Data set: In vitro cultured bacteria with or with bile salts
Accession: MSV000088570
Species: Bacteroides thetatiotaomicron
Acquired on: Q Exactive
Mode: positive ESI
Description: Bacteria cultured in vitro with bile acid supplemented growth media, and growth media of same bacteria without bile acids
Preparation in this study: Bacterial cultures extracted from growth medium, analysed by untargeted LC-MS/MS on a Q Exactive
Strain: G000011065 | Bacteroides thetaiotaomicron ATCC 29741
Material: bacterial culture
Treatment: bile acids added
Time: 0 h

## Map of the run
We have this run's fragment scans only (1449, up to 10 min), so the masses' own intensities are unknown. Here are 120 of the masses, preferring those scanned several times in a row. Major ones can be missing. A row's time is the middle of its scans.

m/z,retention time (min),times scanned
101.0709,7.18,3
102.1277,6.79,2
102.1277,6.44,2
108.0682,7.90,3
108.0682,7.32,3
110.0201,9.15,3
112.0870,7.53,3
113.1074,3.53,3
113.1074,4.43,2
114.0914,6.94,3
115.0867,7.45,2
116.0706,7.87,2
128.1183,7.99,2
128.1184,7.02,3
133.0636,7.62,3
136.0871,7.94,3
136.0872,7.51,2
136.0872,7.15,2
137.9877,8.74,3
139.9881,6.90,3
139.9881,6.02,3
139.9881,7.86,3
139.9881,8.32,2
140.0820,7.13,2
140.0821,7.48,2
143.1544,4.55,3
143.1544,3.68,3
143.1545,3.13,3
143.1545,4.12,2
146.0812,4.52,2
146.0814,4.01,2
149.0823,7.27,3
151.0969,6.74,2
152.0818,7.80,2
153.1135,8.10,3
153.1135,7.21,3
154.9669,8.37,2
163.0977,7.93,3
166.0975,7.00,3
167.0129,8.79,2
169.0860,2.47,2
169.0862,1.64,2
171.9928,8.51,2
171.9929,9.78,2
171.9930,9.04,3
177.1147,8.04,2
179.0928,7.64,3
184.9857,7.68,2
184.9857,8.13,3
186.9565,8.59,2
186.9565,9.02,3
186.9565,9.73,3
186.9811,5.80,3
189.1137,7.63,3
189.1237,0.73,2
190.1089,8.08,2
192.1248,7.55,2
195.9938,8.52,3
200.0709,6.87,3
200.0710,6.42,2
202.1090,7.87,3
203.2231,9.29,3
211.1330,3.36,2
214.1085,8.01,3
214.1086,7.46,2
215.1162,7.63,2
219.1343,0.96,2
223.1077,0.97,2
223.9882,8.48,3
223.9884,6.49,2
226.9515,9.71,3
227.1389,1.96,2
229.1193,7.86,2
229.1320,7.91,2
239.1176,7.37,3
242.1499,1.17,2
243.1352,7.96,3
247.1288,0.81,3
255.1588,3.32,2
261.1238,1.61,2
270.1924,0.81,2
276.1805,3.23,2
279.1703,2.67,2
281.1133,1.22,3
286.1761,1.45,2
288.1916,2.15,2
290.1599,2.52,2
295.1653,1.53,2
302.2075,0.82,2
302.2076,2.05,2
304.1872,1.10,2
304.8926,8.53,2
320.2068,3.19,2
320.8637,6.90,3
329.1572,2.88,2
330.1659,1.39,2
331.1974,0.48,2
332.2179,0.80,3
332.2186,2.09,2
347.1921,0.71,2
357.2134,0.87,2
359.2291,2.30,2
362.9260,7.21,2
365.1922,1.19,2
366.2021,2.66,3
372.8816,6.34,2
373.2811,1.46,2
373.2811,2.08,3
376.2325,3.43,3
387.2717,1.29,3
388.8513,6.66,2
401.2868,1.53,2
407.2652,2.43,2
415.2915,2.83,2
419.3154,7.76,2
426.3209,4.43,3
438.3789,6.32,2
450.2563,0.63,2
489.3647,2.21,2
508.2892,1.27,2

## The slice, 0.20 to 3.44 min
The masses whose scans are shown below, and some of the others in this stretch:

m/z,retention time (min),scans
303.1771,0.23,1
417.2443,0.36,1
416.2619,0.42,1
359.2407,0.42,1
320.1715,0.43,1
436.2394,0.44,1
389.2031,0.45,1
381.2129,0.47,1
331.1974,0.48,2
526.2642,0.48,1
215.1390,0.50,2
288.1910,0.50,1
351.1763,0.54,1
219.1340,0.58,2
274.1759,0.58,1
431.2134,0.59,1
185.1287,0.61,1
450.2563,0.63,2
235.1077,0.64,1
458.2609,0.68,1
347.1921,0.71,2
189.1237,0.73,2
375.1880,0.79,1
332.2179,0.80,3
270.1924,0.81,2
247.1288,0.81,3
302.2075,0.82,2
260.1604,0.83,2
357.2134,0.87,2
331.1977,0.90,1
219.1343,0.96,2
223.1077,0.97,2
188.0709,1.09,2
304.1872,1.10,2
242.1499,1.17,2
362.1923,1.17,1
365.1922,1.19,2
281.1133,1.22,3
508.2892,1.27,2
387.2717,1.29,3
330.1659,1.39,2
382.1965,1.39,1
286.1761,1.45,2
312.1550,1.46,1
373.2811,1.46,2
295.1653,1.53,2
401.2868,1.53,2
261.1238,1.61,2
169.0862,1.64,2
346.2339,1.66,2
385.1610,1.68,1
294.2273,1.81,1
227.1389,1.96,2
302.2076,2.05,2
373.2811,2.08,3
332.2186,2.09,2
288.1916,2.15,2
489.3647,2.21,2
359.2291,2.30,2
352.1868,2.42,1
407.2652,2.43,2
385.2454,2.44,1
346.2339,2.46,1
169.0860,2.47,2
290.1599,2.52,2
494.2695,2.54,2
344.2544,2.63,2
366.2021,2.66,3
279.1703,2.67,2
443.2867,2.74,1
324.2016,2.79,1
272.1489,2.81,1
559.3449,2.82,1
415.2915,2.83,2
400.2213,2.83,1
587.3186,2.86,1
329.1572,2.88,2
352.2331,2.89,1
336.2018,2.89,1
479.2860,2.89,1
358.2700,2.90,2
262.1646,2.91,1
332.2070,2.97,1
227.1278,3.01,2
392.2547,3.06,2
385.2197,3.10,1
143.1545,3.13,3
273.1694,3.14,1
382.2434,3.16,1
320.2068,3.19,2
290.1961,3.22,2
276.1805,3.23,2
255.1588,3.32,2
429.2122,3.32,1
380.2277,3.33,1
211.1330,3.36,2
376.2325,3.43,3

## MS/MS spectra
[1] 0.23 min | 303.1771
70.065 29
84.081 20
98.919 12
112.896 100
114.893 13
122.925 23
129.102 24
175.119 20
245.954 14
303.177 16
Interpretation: By mass alone: 84.081 C5H10N+, 70.065 C4H8N+. Often a marker: 84.081 (lysine or pipecolate immonium), 70.065 (proline immonium); isomers are possible. Formula: undetermined. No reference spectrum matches.

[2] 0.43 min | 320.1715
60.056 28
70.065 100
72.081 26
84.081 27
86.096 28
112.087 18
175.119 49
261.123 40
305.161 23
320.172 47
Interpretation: C15H22N5O3+ fits the precursor's mass; [M+H]+ of C15H21N5O3. Structure not assigned.
Annotated peaks: 320.172 = C15H22N5O3+ (precursor) | 261.123 = C14H17N2O3+ | 175.119 = C6H15N4O2+ | 112.087 = C5H10N3+ | 86.096 = C5H12N+ | 84.081 = C5H10N+ | 72.081 = C4H10N+ | 70.065 = C4H8N+

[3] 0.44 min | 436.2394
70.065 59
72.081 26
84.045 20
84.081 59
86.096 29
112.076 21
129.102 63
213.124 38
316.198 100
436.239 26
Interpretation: By mass alone: 129.102 C6H13N2O+, 112.076 C6H10NO+, 86.096 C5H12N+, 84.081 C5H10N+, 84.045 C4H6NO+, 72.081 C4H10N+, 70.065 C4H8N+. Often a marker: 86.096 (leucine or isoleucine immonium), 84.081 (lysine or pipecolate immonium), 84.045 (glutamate or glutamine fragment); isomers are possible. Formula: undetermined. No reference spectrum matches.

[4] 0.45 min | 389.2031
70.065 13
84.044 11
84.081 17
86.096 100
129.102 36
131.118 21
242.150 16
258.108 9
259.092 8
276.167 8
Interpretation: C16H29N4O7+; most likely C16H28N4O7 as [M+H]+. No structure assigned.
Annotated peaks: 259.092 = C10H15N2O6+ | 258.108 = C10H16N3O5+ | 242.150 = C11H20N3O3+ | 131.118 = C6H15N2O+ | 129.102 = C6H13N2O+ | 86.096 = C5H12N+ | 84.081 = C5H10N+ | 84.044 = C4H6NO+ | 70.065 = C4H8N+
Chance of each structure for C16H28N4O7 [M+H]+: 6% Ile-Gln-Glu, CCC(C)C(N)C(=O)NC(CCC(N)=O)C(=O)NC(CCC(=O)O)C(=O)O | 4% Leu-Gln-Glu, CC(C)CC(N)C(=O)NC(CCC(N)=O)C(=O)NC(CCC(=O)O)C(=O)O | 3% Ile-Glu-Gln, CCC(C)C(N)C(=O)NC(CCC(=O)O)C(=O)NC(CCC(N)=O)C(=O)O | 87% something else

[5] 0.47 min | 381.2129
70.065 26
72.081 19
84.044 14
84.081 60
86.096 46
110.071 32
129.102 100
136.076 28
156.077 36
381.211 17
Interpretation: C18H29N4O5+; most likely C18H28N4O5 as [M+H]+. No structure assigned.
Annotated peaks: 381.211 = C18H29N4O5+ (precursor) | 156.077 = C6H10N3O2+ | 136.076 = C8H10NO+ | 129.102 = C6H13N2O+ | 110.071 = C5H8N3+ | 86.096 = C5H12N+ | 84.081 = C5H10N+ | 84.044 = C4H6NO+ | 72.081 = C4H10N+ | 70.065 = C4H8N+

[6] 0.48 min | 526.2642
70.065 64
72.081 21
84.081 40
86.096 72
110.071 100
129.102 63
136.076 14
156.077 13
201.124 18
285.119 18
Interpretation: Best ion formula, uncertain: C22H36N7O8+.
Annotated peaks: 285.119 = C11H17N4O5+ | 201.124 = C9H17N2O3+ | 156.077 = C6H10N3O2+ | 136.076 = C8H10NO+ | 129.102 = C6H13N2O+ | 110.071 = C5H8N3+ | 86.096 = C5H12N+ | 84.081 = C5H10N+ | 72.081 = C4H10N+ | 70.065 = C4H8N+

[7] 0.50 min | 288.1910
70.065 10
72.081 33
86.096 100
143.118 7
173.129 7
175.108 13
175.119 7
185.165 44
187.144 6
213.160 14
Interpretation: Tentatively Ile-Val-Gly, CCC(C)C(N)C(=O)NC(C(=O)NCC(=O)O)C(C)C or a related isomer (C13H25N3O4, [M+H]+).
Annotated peaks: 213.160 = C11H21N2O2+ | 187.144 = C9H19N2O2+ | 185.165 = C10H21N2O+ | 175.108 = C7H15N2O3+ | 173.129 = C8H17N2O2+ | 143.118 = C7H15N2O+ | 86.096 = C5H12N+ | 72.081 = C4H10N+ | 70.065 = C4H8N+
Chance of each structure for C13H25N3O4 [M+H]+: 43% Ile-Val-Gly, CCC(C)C(N)C(=O)NC(C(=O)NCC(=O)O)C(C)C | 4% Val-Ile-Gly, CCC(C)C(NC(=O)C(N)C(C)C)C(=O)NCC(=O)O | 53% something else

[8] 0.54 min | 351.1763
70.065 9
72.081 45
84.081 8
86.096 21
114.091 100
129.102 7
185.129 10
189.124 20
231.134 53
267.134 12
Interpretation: C14H27N2O8+; most likely C14H26N2O8 as [M+H]+. No structure assigned.
Annotated peaks: 267.134 = C13H19N2O4+ | 231.134 = C10H19N2O4+ | 189.124 = C8H17N2O3+ | 185.129 = C9H17N2O2+ | 129.102 = C6H13N2O+ | 114.091 = C6H12NO+ | 86.096 = C5H12N+ | 84.081 = C5H10N+ | 72.081 = C4H10N+ | 70.065 = C4H8N+
Chance of each structure for C14H26N2O8 [M+H]+: 10% CC(NC(=O)C(NC1OC(CO)C(O)C(O)C1O)C(C)C)C(=O)O (in silico) | 90% something else

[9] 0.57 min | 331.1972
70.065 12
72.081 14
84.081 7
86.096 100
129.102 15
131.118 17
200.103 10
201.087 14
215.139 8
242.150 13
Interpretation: Tentatively Leu-Gln-Ala, CC(C)CC(N)C(=O)NC(CCC(N)=O)C(=O)NC(C)C(=O)O or a related isomer (C14H26N4O5, [M+H]+).
Annotated peaks: 242.150 = C11H20N3O3+ | 215.139 = C10H19N2O3+ | 201.087 = C8H13N2O4+ | 200.103 = C8H14N3O3+ | 131.118 = C6H15N2O+ | 129.102 = C6H13N2O+ | 86.096 = C5H12N+ | 84.081 = C5H10N+ | 72.081 = C4H10N+ | 70.065 = C4H8N+

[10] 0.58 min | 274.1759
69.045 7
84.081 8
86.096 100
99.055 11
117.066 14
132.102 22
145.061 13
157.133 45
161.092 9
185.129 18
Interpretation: C12H24N3O4+; most likely C12H23N3O4 as [M+H]+. No structure assigned.
Annotated peaks: 185.129 = C9H17N2O2+ | 161.092 = C6H13N2O3+ | 157.133 = C8H17N2O+ | 145.061 = C5H9N2O3+ | 132.102 = C6H14NO2+ | 117.066 = C4H9N2O2+ | 99.055 = C4H7N2O+ | 86.096 = C5H12N+ | 84.081 = C5H10N+ | 69.045 = C3H5N2+
Chance of each structure for C12H23N3O4 [M+H]+: 13% Ile-Ala-Ala, CCC(C)C(N)C(=O)NC(C)C(=O)NC(C)C(=O)O | 7% Leu-Ala-Ala, CC(C)CC(N)C(=O)NC(C)C(=O)NC(C)C(=O)O | 5% Ala-Ile-Ala, CCC(C)C(NC(=O)C(C)N)C(=O)NC(C)C(=O)O | 3% Ala-Leu-Ala, CC(C)CC(NC(=O)C(C)N)C(=O)NC(C)C(=O)O | 72% something else

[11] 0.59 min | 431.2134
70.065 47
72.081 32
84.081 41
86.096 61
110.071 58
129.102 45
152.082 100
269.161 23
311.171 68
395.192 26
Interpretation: C18H31N4O8+; most likely C18H30N4O8 as [M+H]+. No structure assigned.
Annotated peaks: 395.192 = C18H27N4O6+ | 269.161 = C12H21N4O3+ | 152.082 = C7H10N3O+ | 129.102 = C6H13N2O+ | 110.071 = C5H8N3+ | 86.096 = C5H12N+ | 84.081 = C5H10N+ | 72.081 = C4H10N+ | 70.065 = C4H8N+
Chance of each structure for C18H30N4O8 [M+H]+: 6% CC(C)CC(NC(=O)C(Cc1c[nH]cn1)NCC1(O)OC(CO)C(O)C1O)C(=O)O (in silico) | 5% CC(C)CC(NC(=O)C(Cc1cnc[nH]1)NC1OC(CO)C(O)C(O)C1O)C(=O)O | 3% CCC(C)C(NC(=O)C(Cc1c[nH]cn1)NCC1(O)OC(CO)C(O)C1O)C(=O)O (in silico) | 86% something else

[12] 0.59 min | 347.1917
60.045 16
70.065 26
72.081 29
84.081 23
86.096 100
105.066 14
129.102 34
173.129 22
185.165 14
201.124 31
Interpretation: Tentatively Leu-Gln-Ser, CC(C)CC(N)C(=O)NC(CCC(N)=O)C(=O)NC(CO)C(=O)O or a related isomer (C14H26N4O6, [M+H]+).
Annotated peaks: 201.124 = C9H17N2O3+ | 185.165 = C10H21N2O+ | 173.129 = C8H17N2O2+ | 129.102 = C6H13N2O+ | 105.066 = C3H9N2O2+ | 86.096 = C5H12N+ | 84.081 = C5H10N+ | 72.081 = C4H10N+ | 70.065 = C4H8N+ | 60.045 = C2H6NO+

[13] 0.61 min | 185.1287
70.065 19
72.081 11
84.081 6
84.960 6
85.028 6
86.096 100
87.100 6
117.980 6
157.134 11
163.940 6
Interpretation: C9H17N2O2+; most likely C9H16N2O2 as [M+H]+. No structure assigned. Class: Carboxylic acids and derivatives.
Annotated peaks: 157.134 = C8H17N2O+ | 86.096 = C5H12N+ | 85.028 = C4H5O2+ | 84.081 = C5H10N+ | 72.081 = C4H10N+ | 70.065 = C4H8N+

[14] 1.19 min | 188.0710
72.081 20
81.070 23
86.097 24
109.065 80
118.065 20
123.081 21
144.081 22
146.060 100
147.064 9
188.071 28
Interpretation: Best ion formula, uncertain: C11H10NO2+.

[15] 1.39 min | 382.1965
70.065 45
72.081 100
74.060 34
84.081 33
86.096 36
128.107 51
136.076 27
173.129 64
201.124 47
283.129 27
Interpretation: C18H28N3O6+; most likely C18H27N3O6 as [M+H]+. No structure assigned. Class: Polypeptides.
Annotated peaks: 283.129 = C13H19N2O5+ | 201.124 = C9H17N2O3+ | 173.129 = C8H17N2O2+ | 136.076 = C8H10NO+ | 128.107 = C7H14NO+ | 86.096 = C5H12N+ | 84.081 = C5H10N+ | 74.060 = C3H8NO+ | 72.081 = C4H10N+ | 70.065 = C4H8N+
Chance of each structure for C18H27N3O6 [M+H]+: 52% Val-Thr-Tyr, CC(C)C(N)C(=O)NC(C(=O)NC(Cc1ccc(O)cc1)C(=O)O)C(C)O | 3% Thr-Val-Tyr, CC(C)C(NC(=O)C(N)C(C)O)C(=O)NC(Cc1ccc(O)cc1)C(=O)O | 45% something else

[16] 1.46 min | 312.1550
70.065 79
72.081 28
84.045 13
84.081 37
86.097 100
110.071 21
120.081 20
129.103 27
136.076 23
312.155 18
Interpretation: Ion formula C14H22N3O5+; adduct and structure open. Another ion of the same compound would help confirm this.
Annotated peaks: 312.155 = C14H22N3O5+ (precursor) | 136.076 = C8H10NO+ | 129.103 = C6H13N2O+ | 120.081 = C8H10N+ | 110.071 = C5H8N3+ | 86.097 = C5H12N+ | 84.081 = C5H10N+ | 84.045 = C4H6NO+ | 72.081 = C4H10N+ | 70.065 = C4H8N+

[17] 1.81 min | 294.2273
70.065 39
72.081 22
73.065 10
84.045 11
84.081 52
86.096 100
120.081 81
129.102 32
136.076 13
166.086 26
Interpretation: Best ion formula, uncertain: C14H32NO5+. The call may need more than this one scan.
Annotated peaks: 73.065 = C4H9O+

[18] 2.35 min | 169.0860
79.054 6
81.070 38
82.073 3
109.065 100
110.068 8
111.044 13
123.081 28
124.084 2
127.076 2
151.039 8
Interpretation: Ion formula C9H13O3+; adduct and structure open.
Annotated peaks: 123.081 = C8H11O+ | 111.044 = C6H7O2+ | 109.065 = C7H9O+ | 81.070 = C6H9+ | 79.054 = C6H7+

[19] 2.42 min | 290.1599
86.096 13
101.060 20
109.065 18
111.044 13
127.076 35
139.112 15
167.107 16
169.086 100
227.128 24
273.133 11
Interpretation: Ion formula C13H24NO6+; adduct and structure open.
Annotated peaks: 273.133 = C13H21O6+ | 227.128 = C12H19O4+ | 169.086 = C9H13O3+ | 167.107 = C10H15O2+ | 139.112 = C9H15O+ | 127.076 = C7H11O2+ | 111.044 = C6H7O2+ | 109.065 = C7H9O+ | 101.060 = C5H9O2+

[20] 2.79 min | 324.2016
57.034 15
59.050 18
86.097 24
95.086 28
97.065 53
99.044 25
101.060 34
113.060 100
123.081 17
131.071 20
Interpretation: Ion formula C14H30NO7+; adduct and structure open.
Annotated peaks: 131.071 = C6H11O3+ | 123.081 = C8H11O+ | 113.060 = C6H9O2+ | 101.060 = C5H9O2+ | 99.044 = C5H7O2+ | 97.065 = C6H9O+ | 95.086 = C7H11+ | 59.050 = C3H7O+ | 57.034 = C3H5O+

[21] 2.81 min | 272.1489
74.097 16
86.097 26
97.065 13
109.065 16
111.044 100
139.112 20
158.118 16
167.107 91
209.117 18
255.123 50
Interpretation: Ion formula C13H22NO5+; adduct and structure open.
Annotated peaks: 255.123 = C13H19O5+ | 209.117 = C12H17O3+ | 167.107 = C10H15O2+ | 158.118 = C8H16NO2+ | 139.112 = C9H15O+ | 111.044 = C6H7O2+ | 109.065 = C7H9O+ | 97.065 = C6H9O+

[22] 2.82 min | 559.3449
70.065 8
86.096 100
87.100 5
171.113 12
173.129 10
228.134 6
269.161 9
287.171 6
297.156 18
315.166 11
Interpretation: C25H47N6O8+; most likely C25H46N6O8 as [M+H]+. No structure assigned. Class: Carboxylic acids and derivatives.
Annotated peaks: 315.166 = C13H23N4O5+ | 287.171 = C12H23N4O4+ | 269.161 = C12H21N4O3+ | 228.134 = C10H18N3O3+ | 173.129 = C8H17N2O2+ | 171.113 = C8H15N2O2+ | 86.096 = C5H12N+ | 70.065 = C4H8N+

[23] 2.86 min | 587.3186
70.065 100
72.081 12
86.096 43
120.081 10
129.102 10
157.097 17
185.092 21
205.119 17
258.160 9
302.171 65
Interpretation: Ion formula C29H43N6O7+; adduct and structure open. Class: Polypeptides.
Annotated peaks: 302.171 = C13H24N3O5+ | 258.160 = C15H20N3O+ | 205.119 = C8H17N2O4+ | 185.092 = C8H13N2O3+ | 157.097 = C7H13N2O2+ | 129.102 = C6H13N2O+ | 120.081 = C8H10N+ | 86.096 = C5H12N+ | 72.081 = C4H10N+ | 70.065 = C4H8N+

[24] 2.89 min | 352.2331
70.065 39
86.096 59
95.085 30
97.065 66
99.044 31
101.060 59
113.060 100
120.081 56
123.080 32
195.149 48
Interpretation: Ion formula C16H34NO7+; adduct and structure open.
Annotated peaks: 123.080 = C8H11O+ | 113.060 = C6H9O2+ | 101.060 = C5H9O2+ | 99.044 = C5H7O2+ | 97.065 = C6H9O+ | 95.085 = C7H11+

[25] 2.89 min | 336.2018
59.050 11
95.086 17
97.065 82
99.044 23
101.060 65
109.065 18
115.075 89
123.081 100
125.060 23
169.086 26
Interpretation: Ion formula C15H30NO7+; adduct and structure open.
Annotated peaks: 169.086 = C9H13O3+ | 125.060 = C7H9O2+ | 123.081 = C8H11O+ | 115.075 = C6H11O2+ | 109.065 = C7H9O+ | 101.060 = C5H9O2+ | 99.044 = C5H7O2+ | 97.065 = C6H9O+ | 95.086 = C7H11+ | 59.050 = C3H7O+

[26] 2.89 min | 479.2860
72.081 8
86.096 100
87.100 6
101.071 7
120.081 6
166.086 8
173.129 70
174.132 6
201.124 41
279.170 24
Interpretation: C24H39N4O6+; most likely C24H38N4O6 as [M+H]+. No structure assigned. Class: Polypeptides.
Annotated peaks: 279.170 = C15H23N2O3+ | 201.124 = C9H17N2O3+ | 173.129 = C8H17N2O2+ | 166.086 = C9H12NO2+ | 120.081 = C8H10N+ | 101.071 = C4H9N2O+ | 86.096 = C5H12N+ | 72.081 = C4H10N+
Chance of each structure for C24H38N4O6 [M+H]+: 14% CCC(C)C(NC(=O)C(NC(=O)C(N)C(C)O)C(C)C)C(=O)NC(Cc1ccccc1)C(=O)O (in silico) | 5% CC(C)CC(NC(=O)C(NC(=O)C(N)C(C)O)C(C)C)C(=O)NC(Cc1ccccc1)C(=O)O (in silico) | 81% something else

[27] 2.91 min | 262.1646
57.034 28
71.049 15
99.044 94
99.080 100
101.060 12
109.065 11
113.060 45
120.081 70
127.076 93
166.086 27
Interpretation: Ion formula C12H24NO5+; adduct and structure open.
Annotated peaks: 166.086 = C9H12NO2+ | 127.076 = C7H11O2+ | 113.060 = C6H9O2+ | 109.065 = C7H9O+ | 101.060 = C5H9O2+ | 99.080 = C6H11O+ | 99.044 = C5H7O2+ | 71.049 = C4H7O+ | 57.034 = C3H5O+

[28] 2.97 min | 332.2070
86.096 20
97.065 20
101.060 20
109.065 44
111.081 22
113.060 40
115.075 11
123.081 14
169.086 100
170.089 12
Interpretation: Ion formula C16H30NO6+; adduct and structure open.
Annotated peaks: 169.086 = C9H13O3+ | 123.081 = C8H11O+ | 115.075 = C6H11O2+ | 113.060 = C6H9O2+ | 111.081 = C7H11O+ | 109.065 = C7H9O+ | 101.060 = C5H9O2+ | 97.065 = C6H9O+

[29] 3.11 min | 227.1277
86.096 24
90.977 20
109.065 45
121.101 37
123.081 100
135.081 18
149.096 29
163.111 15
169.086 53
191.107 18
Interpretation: Precursor ion composition C12H19O4+; no structure assigned.
Annotated peaks: 191.107 = C12H15O2+ | 169.086 = C9H13O3+ | 163.111 = C11H15O+ | 149.096 = C10H13O+ | 135.081 = C9H11O+ | 123.081 = C8H11O+ | 121.101 = C9H13+ | 109.065 = C7H9O+

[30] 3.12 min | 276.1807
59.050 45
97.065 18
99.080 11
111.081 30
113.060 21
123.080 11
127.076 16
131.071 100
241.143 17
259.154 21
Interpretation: Ion formula C13H26NO5+; adduct and structure open.
Annotated peaks: 259.154 = C13H23O5+ | 241.143 = C13H21O4+ | 131.071 = C6H11O3+ | 127.076 = C7H11O2+ | 123.080 = C8H11O+ | 113.060 = C6H9O2+ | 111.081 = C7H11O+ | 99.080 = C6H11O+ | 97.065 = C6H9O+ | 59.050 = C3H7O+

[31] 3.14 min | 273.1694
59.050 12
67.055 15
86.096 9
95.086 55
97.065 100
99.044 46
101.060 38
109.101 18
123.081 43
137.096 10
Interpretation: Ion formula C14H25O5+; adduct and structure open.
Annotated peaks: 137.096 = C9H13O+ | 123.081 = C8H11O+ | 109.101 = C8H13+ | 101.060 = C5H9O2+ | 99.044 = C5H7O2+ | 97.065 = C6H9O+ | 95.086 = C7H11+ | 67.055 = C5H7+ | 59.050 = C3H7O+

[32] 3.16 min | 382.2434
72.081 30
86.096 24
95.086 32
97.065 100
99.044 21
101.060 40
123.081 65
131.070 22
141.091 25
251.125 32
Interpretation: Best ion formula, uncertain: C17H36NO8+.
Annotated peaks: 141.091 = C8H13O2+ | 131.070 = C6H11O3+ | 123.081 = C8H11O+ | 101.060 = C5H9O2+ | 99.044 = C5H7O2+ | 97.065 = C6H9O+ | 95.086 = C7H11+

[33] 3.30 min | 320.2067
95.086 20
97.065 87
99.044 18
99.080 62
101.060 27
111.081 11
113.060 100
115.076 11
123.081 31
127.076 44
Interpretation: C15H30NO6+; most likely C15H26O6 as [M+NH4]+. No structure assigned.
Annotated peaks: 127.076 = C7H11O2+ | 123.081 = C8H11O+ | 115.076 = C6H11O2+ | 113.060 = C6H9O2+ | 111.081 = C7H11O+ | 101.060 = C5H9O2+ | 99.080 = C6H11O+ | 99.044 = C5H7O2+ | 97.065 = C6H9O+ | 95.086 = C7H11+
Chance of each structure for C15H26O6 [M+NH4]+: 15% CC1(C)OCC(C2OC(C)(C)OC2C2COC(C)(C)O2)O1 | 85% something else

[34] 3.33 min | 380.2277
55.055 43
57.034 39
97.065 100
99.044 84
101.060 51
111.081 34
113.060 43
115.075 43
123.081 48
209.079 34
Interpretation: C17H34NO8+; most likely C17H30O8 as [M+NH4]+. No structure assigned.
Annotated peaks: 123.081 = C8H11O+ | 115.075 = C6H11O2+ | 113.060 = C6H9O2+ | 111.081 = C7H11O+ | 101.060 = C5H9O2+ | 99.044 = C5H7O2+ | 97.065 = C6H9O+ | 57.034 = C3H5O+ | 55.055 = C4H7+

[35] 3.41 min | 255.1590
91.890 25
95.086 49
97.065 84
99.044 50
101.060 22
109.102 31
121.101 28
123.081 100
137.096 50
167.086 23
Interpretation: Ion formula C14H23O4+; adduct and structure open.
Annotated peaks: 167.086 = C13H11+ | 137.096 = C9H13O+ | 123.081 = C8H11O+ | 121.101 = C9H13+ | 109.102 = C8H13+ | 101.060 = C5H9O2+ | 99.044 = C5H7O2+ | 97.065 = C6H9O+ | 95.086 = C7H11+

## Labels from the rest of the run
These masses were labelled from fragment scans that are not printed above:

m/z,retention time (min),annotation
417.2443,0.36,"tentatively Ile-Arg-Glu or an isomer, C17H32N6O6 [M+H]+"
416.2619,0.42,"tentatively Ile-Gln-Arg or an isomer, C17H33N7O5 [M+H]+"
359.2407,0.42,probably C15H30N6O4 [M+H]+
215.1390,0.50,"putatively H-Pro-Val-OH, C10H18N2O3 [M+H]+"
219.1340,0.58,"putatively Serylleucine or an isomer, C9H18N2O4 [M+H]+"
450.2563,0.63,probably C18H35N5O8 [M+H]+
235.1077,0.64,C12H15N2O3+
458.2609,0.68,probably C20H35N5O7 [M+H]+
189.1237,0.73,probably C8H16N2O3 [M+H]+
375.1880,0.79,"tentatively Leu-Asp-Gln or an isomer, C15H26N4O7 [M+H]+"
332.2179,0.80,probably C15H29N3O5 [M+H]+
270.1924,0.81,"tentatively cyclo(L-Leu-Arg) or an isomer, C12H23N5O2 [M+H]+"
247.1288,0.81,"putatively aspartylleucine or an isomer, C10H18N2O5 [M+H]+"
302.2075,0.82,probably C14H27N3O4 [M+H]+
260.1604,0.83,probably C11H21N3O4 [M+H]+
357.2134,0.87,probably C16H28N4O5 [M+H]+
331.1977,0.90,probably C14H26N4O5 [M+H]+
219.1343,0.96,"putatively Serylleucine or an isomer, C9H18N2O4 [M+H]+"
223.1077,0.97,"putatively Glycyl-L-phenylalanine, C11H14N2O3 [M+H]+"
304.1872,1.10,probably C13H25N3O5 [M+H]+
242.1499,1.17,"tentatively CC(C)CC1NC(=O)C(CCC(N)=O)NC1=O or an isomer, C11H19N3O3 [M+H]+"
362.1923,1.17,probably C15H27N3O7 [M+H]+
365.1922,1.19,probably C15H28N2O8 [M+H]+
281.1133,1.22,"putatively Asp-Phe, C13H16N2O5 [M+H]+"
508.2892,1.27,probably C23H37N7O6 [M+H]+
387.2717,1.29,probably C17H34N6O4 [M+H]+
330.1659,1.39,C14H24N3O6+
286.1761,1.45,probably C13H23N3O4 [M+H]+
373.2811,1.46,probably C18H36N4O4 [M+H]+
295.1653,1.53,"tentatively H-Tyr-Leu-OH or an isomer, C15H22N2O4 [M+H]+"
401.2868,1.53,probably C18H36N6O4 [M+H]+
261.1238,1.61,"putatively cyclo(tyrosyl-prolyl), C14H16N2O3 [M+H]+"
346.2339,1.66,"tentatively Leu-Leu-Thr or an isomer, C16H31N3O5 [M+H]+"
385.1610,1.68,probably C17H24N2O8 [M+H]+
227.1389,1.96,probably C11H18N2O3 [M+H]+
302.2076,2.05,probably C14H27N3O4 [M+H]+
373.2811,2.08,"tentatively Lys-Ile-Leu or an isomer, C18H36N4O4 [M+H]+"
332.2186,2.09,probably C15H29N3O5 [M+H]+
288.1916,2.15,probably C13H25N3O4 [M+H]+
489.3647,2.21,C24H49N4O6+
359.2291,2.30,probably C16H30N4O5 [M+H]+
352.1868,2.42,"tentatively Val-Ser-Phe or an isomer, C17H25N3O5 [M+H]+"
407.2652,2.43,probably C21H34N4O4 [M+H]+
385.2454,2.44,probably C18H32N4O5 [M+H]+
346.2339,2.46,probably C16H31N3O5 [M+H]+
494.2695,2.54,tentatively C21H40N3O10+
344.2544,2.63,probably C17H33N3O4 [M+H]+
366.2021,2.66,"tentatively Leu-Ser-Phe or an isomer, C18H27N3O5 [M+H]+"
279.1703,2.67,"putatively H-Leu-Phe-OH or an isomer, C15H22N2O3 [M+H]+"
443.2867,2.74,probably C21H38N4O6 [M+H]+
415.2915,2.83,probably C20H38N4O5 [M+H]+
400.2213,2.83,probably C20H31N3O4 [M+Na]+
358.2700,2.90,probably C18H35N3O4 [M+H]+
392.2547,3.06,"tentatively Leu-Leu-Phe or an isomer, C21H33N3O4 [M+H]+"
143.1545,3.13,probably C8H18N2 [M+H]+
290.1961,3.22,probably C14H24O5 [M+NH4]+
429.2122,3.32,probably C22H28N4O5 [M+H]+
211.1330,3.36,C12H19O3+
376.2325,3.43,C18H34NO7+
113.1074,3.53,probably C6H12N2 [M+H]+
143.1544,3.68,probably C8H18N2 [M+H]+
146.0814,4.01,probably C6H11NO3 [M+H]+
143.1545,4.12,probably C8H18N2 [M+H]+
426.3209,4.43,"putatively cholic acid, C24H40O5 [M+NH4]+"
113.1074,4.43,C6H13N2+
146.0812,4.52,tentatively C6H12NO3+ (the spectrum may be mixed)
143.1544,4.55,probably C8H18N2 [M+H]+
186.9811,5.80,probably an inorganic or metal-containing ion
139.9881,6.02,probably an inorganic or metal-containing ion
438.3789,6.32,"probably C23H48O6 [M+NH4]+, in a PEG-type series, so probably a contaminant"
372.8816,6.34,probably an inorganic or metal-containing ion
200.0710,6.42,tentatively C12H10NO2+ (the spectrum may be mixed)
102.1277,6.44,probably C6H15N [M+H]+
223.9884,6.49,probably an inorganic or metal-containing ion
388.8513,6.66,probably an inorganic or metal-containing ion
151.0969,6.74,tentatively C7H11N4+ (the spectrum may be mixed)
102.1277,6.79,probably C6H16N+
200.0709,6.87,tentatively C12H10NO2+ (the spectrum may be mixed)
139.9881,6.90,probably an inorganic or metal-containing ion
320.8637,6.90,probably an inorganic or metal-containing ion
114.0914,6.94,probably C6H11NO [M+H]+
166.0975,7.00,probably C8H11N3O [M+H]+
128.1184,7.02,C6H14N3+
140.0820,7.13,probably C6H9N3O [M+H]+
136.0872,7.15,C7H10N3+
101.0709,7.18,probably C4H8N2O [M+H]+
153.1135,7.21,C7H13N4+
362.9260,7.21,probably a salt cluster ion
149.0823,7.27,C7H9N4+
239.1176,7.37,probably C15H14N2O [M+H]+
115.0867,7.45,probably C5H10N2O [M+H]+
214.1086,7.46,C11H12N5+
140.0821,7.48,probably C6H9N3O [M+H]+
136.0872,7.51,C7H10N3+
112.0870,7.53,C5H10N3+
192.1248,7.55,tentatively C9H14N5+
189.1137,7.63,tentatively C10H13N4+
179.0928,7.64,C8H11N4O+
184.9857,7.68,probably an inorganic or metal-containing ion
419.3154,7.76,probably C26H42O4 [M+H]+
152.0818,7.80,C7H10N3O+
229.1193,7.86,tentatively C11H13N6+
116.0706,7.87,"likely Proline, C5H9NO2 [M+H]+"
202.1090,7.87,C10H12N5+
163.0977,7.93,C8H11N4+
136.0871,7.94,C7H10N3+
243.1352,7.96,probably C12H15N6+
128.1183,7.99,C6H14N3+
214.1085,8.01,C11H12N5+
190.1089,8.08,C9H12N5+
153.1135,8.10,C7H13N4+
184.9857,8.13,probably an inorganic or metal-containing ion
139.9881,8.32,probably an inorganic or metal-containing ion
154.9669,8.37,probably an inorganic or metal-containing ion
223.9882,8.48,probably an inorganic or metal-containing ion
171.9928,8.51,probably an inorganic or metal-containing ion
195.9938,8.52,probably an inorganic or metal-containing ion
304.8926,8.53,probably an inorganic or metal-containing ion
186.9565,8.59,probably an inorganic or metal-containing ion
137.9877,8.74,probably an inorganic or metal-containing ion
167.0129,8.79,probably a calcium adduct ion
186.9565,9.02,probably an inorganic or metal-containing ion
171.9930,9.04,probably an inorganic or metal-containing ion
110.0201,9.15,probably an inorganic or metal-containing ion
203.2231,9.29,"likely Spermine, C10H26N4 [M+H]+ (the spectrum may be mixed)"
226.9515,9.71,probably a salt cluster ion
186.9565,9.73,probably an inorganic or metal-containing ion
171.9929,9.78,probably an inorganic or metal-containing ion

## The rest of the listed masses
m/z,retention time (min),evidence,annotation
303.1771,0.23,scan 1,unassigned
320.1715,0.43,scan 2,probably C15H21N5O3 [M+H]+
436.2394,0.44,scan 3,unassigned
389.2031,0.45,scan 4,probably C16H28N4O7 [M+H]+
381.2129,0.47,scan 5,probably C18H28N4O5 [M+H]+
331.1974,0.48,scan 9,"tentatively Leu-Gln-Ala or an isomer, C14H26N4O5 [M+H]+"
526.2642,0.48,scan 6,tentatively C22H36N7O8+
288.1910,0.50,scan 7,"tentatively Ile-Val-Gly or an isomer, C13H25N3O4 [M+H]+"
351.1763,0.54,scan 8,probably C14H26N2O8 [M+H]+
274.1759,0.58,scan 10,probably C12H23N3O4 [M+H]+
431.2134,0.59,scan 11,probably C18H30N4O8 [M+H]+
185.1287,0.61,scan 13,probably C9H16N2O2 [M+H]+
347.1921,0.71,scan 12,"tentatively Leu-Gln-Ser or an isomer, C14H26N4O6 [M+H]+"
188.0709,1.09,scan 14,tentatively C11H10NO2+
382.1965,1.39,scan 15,probably C18H27N3O6 [M+H]+
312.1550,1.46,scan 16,probably C14H22N3O5+
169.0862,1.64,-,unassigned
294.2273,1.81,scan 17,tentatively C14H32NO5+
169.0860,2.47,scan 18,C9H13O3+
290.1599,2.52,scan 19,C13H24NO6+
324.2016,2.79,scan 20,C14H30NO7+
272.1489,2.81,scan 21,C13H22NO5+
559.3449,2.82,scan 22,probably C25H46N6O8 [M+H]+
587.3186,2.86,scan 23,C29H43N6O7+
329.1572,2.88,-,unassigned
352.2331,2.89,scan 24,C16H34NO7+
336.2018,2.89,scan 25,C15H30NO7+
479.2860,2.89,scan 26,probably C24H38N4O6 [M+H]+
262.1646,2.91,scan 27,C12H24NO5+
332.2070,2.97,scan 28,C16H30NO6+
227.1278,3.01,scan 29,C12H19O4+
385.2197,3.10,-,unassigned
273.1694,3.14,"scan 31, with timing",probably [M+H]+ of the molecule that gives 290.1961 (C14H24O5)
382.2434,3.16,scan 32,tentatively C17H36NO8+
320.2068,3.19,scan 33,probably C15H26O6 [M+NH4]+
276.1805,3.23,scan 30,C13H26NO5+
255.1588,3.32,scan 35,C14H23O4+
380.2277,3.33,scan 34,probably C17H30O8 [M+NH4]+
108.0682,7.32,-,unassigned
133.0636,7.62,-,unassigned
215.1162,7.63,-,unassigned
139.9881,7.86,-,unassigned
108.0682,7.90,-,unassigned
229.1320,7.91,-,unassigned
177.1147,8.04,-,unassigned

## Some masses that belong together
- At 3.22 min, 2 masses probably come from one molecule, C14H24O5: 290.1961 [M+NH4]+ and 273.1694 [M+H]+.